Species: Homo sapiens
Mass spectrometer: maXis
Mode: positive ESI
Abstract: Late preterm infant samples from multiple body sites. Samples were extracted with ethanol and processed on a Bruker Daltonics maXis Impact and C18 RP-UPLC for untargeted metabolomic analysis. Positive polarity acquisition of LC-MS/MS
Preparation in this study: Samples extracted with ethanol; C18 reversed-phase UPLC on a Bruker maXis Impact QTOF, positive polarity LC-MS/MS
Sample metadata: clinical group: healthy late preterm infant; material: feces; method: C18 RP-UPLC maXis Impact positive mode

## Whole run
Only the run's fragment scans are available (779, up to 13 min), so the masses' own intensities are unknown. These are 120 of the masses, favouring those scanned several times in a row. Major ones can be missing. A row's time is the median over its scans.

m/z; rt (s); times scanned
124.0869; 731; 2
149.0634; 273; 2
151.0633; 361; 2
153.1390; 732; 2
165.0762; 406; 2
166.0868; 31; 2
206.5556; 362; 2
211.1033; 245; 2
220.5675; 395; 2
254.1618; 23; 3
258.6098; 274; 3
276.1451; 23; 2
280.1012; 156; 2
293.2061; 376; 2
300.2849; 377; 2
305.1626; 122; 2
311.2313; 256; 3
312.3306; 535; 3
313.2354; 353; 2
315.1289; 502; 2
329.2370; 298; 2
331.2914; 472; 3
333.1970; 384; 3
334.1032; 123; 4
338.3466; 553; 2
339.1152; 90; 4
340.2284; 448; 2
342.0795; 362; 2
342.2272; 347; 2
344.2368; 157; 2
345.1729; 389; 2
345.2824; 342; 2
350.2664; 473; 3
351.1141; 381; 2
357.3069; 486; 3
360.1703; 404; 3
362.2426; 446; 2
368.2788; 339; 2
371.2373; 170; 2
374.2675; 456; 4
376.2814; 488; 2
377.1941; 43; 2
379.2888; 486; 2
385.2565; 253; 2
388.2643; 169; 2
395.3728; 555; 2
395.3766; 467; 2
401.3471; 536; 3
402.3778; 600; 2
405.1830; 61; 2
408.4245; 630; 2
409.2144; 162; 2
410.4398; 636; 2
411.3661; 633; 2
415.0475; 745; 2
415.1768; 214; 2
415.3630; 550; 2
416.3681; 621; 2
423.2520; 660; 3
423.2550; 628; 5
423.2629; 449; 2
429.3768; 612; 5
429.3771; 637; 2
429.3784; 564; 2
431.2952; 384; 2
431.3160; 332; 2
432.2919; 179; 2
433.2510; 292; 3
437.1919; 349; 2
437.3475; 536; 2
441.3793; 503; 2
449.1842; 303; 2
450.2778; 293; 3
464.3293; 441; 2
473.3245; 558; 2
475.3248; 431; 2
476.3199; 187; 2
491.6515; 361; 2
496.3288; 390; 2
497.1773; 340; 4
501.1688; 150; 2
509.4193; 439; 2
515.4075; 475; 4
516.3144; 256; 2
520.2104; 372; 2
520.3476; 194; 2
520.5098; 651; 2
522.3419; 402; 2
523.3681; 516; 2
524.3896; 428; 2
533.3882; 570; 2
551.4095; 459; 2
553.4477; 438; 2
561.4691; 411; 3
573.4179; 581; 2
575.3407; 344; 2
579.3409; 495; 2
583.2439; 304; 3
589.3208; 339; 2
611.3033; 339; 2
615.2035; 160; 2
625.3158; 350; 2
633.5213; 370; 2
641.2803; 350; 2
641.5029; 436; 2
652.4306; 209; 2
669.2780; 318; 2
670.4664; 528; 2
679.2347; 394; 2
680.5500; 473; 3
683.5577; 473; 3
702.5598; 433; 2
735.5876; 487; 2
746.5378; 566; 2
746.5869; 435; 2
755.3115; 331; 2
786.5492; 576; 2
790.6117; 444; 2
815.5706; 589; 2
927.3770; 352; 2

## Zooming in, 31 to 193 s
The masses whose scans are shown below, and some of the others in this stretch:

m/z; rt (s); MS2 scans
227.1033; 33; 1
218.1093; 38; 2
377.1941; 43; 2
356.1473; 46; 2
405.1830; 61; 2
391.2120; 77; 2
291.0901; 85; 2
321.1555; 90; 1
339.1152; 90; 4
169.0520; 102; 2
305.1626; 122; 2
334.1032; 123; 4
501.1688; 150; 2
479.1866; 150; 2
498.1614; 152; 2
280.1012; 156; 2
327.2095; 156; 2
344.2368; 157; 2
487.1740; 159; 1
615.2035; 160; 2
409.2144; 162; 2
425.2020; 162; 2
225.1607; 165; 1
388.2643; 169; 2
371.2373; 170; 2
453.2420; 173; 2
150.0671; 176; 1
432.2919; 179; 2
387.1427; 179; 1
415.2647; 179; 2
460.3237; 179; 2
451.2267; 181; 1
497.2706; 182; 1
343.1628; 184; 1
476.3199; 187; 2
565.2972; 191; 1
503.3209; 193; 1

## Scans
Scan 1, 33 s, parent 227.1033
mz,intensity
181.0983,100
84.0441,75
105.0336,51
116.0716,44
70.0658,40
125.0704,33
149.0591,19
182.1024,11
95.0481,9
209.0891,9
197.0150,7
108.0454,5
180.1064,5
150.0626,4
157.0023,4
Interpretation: Ion C10H15N2O4+, likely [M+H]+ of C10H14N2O4; structure open. Likely class: Carboxylic acids and derivatives.
Peaks:
  m/z 181.0983 C9H13N2O2+
  m/z 149.0591 C9H9O2+
  m/z 125.0704 C6H9N2O+
  m/z 116.0716 C5H10NO2+
  m/z 108.0454 C6H6NO+
  m/z 105.0336 C7H5O+
  m/z 95.0481 C6H7O+
  m/z 84.0441 C4H6NO+
  m/z 70.0658 C4H8N+

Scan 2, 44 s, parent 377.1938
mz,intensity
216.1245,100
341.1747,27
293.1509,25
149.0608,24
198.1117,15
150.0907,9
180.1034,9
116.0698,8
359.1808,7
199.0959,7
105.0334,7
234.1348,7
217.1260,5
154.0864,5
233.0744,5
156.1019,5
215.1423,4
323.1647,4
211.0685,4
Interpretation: Ion C16H29N2O8+, likely [M+H]+ of C16H28N2O8; structure open. Likely class: Carboxylic acids and derivatives.
Candidates for C16H28N2O8 [M+H]+, with the chance of each:
  0.14 CC(C)C(NCC(=O)C(O)C(O)C(O)CO)C(=O)N1CCCC1C(=O)O (in silico)
  0.86 other
Peaks:
  m/z 359.1808 C16H27N2O7+
  m/z 341.1747 C16H25N2O6+
  m/z 293.1509 C15H21N2O4+
  m/z 234.1348 C10H20NO5+
  m/z 216.1245 C10H18NO4+
  m/z 215.1423 C15H19O+
  m/z 199.0959 C10H15O4+
  m/z 198.1117 C10H16NO3+
  m/z 180.1034 C10H14NO2+
  m/z 156.1019 C8H14NO2+
  m/z 154.0864 C8H12NO2+
  m/z 150.0907 C9H12NO+
  m/z 149.0608 C9H9O2+
  m/z 116.0698 C5H10NO2+
  m/z 105.0334 C7H5O+

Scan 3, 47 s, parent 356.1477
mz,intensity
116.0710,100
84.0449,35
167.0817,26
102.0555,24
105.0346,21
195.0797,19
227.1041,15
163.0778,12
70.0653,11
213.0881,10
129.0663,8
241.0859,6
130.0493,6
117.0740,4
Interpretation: The ion is C15H22N3O7+.
Candidates, with the chance of each:
  0.19 Glu-Glu-Pro, NC(CCC(=O)O)C(=O)NC(CCC(=O)O)C(=O)N1CCCC1C(=O)O as [M+H-H2O]+
  0.15 O=C(O)CCC(NC(=O)C1CCC(=O)N1)C(=O)N1CCCC1C(=O)O as [M+H]+ (in silico)
  0.66 other
Peaks:
  m/z 227.1041 C10H15N2O4+
  m/z 213.0881 C9H13N2O4+
  m/z 195.0797 C14H11O+
  m/z 167.0817 C8H11N2O2+
  m/z 130.0493 C5H8NO3+
  m/z 129.0663 C5H9N2O2+
  m/z 116.0710 C5H10NO2+
  m/z 105.0346 C7H5O+
  m/z 102.0555 C4H8NO2+
  m/z 84.0449 C4H6NO+
  m/z 70.0653 C4H8N+

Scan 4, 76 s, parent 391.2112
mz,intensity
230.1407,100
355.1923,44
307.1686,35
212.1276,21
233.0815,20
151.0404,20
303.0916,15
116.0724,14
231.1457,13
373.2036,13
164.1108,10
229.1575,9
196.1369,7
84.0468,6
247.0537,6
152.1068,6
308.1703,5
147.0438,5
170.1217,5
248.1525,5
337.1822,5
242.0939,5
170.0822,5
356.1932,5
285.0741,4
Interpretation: Ion C17H31N2O8+, likely [M+H]+ of C17H30N2O8; structure open. Likely class: Carboxylic acids and derivatives.
Candidates for C17H30N2O8 [M+H]+, with the chance of each:
  0.16 CC(C)CC(NCC(=O)C(O)C(O)C(O)CO)C(=O)N1CCCC1C(=O)O (in silico)
  0.84 other
Peaks:
  m/z 307.1686 C16H23N2O4+
  m/z 247.0537 C8H11N2O7+
  m/z 230.1407 C11H20NO4+
  m/z 212.1276 C11H18NO3+
  m/z 170.0822 C8H12NO3+
  m/z 152.1068 C9H14NO+
  m/z 151.0404 C8H7O3+
  m/z 147.0438 C9H7O2+
  m/z 116.0724 C5H10NO2+

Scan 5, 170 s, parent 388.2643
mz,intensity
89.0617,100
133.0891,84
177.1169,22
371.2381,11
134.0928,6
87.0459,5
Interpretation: Losses from the precursor: NH3 to 371.2381. By mass alone: 89.0617 C4H9O2+, 87.0459 C4H7O2+. Formula: undetermined. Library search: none.

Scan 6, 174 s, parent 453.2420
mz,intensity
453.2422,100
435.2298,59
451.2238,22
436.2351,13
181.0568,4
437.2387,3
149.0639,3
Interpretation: Losses from the precursor: H2O to 435.2298. Candidate ion formulas, none certain: C23H37N2O5S+ 0.30. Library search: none.

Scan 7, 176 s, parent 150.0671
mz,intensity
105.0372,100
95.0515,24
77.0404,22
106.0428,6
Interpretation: Ion C7H8N3O+, likely [M+H]+ of C7H7N3O; structure open. Much of the strong signal is not assigned to this ion.

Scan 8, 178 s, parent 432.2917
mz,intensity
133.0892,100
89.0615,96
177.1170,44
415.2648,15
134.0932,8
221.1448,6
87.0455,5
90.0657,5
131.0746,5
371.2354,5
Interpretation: Best ion formula, uncertain: C24H38N3O4+. This scan alone may not settle the call.
Peaks:
  m/z 415.2648 C24H35N2O4+
  m/z 371.2354 C22H31N2O3+
  m/z 87.0455 C4H7O2+

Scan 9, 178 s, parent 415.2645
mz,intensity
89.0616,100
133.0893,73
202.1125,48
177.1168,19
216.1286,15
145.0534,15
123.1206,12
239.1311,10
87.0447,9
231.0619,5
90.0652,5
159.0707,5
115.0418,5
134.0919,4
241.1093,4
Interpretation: By mass alone: 89.0616 C4H9O2+, 87.0447 C4H7O2+. Formula: undetermined. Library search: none.

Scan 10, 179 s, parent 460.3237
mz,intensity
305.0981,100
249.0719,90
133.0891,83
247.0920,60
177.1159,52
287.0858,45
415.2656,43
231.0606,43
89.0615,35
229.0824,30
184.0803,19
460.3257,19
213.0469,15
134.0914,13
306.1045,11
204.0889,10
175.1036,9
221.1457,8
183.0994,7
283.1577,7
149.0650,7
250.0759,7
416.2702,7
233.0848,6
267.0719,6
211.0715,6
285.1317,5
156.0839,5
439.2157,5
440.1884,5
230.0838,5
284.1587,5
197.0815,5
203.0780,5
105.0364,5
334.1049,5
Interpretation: Losses from the precursor: C2H7N to 415.2656. By mass alone: 89.0615 C4H9O2+. Formula: undetermined. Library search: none.

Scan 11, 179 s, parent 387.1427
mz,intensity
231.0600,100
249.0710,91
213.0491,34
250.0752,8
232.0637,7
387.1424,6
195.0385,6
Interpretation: Reads as metal adduct ion.

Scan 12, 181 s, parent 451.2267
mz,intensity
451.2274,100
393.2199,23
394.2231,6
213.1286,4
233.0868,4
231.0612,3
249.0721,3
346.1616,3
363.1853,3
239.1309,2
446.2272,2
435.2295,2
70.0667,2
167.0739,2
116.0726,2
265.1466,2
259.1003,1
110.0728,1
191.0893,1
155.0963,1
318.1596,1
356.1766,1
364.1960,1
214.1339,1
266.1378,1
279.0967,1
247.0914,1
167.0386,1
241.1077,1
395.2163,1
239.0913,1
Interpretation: By mass alone: 116.0726 C5H10NO2+, 70.0667 C4H8N+. Formula: undetermined. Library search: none.

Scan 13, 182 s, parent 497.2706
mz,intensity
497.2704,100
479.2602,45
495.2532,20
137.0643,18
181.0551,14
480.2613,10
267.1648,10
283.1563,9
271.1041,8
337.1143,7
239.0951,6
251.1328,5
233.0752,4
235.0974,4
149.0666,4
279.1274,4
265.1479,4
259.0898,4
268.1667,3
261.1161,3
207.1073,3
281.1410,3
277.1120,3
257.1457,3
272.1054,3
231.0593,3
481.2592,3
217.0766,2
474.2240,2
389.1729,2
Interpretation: Losses from the precursor: H2O to 479.2602. Candidate ion formulas, none certain: C25H41N2O6S+ 0.10. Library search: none.

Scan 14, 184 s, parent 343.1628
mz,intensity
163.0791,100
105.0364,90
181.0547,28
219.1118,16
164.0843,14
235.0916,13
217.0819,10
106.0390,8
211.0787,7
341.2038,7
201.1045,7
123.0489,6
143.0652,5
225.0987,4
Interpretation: Best ion formula, uncertain: C19H23N2O4+. This scan alone may not settle the call. Much of the strong signal is not assigned to this ion.

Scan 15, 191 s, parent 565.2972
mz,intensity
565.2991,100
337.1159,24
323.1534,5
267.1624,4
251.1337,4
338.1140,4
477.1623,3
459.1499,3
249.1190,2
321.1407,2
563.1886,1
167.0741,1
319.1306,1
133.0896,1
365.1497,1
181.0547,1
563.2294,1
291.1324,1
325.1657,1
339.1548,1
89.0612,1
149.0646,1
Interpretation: Ion C26H41N6O8+, likely [M+H]+ of C26H40N6O8; structure open. This scan alone may not settle the call.
Candidates for C26H40N6O8 [M+H]+, with the chance of each:
  0.11 CC(C)CC(NC(=O)CNC(=O)C(N)C(C)C)C(=O)NC(CC(N)=O)C(=O)NC(Cc1ccc(O)cc1)C(=O)O (in silico)
  0.89 other
Peaks:
  m/z 565.2991 precursor
  m/z 365.1497 C16H21N4O6+
  m/z 338.1140 C13H16N5O6+
  m/z 337.1159 C14H17N4O6+
  m/z 321.1407 C11H21N4O7+
  m/z 319.1306 C16H19N2O5+
  m/z 251.1337 C8H19N4O5+
  m/z 249.1190 C8H17N4O5+
  m/z 89.0612 C4H9O2+

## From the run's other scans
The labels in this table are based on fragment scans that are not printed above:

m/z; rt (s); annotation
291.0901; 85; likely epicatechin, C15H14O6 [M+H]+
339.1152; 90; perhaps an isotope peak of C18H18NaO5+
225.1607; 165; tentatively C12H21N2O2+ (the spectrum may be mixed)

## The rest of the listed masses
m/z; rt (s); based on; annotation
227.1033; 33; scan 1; probably C10H14N2O4 [M+H]+
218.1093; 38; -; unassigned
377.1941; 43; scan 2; probably C16H28N2O8 [M+H]+
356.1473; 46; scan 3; C15H22N3O7+
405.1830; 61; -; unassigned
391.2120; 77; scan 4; probably C17H30N2O8 [M+H]+
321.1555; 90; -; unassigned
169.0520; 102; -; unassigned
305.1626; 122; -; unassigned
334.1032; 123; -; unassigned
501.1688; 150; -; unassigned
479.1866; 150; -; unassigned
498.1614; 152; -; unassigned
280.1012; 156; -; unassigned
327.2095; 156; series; likely a PEG-type polymer or detergent, one of a series with steps of C2H4O
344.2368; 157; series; likely a PEG-type polymer or detergent, one of a series with steps of C2H4O
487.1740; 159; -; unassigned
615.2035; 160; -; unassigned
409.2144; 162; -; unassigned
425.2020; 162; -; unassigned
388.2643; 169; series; likely a PEG-type polymer or detergent, one of a series with steps of C2H4O
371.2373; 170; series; likely a PEG-type polymer or detergent, one of a series with steps of C2H4O
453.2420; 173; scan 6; unassigned
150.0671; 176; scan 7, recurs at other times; probably C7H7N3O [M+H]+ (the spectrum may be mixed) (perhaps background, or a peak's tail)
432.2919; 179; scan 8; tentatively C24H38N3O4+
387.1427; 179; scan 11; probably a metal adduct ion
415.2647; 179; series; likely a PEG-type polymer or detergent, one of a series with steps of C2H4O
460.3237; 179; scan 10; unassigned
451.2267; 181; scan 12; unassigned
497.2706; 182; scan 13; unassigned
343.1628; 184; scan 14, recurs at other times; tentatively C19H23N2O4+ (the spectrum may be mixed) (perhaps background, or a peak's tail)
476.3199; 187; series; likely a PEG-type polymer or detergent, one of a series with steps of C2H4O
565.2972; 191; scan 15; probably C26H40N6O8 [M+H]+
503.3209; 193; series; likely a PEG-type polymer or detergent, one of a series with steps of C2H4O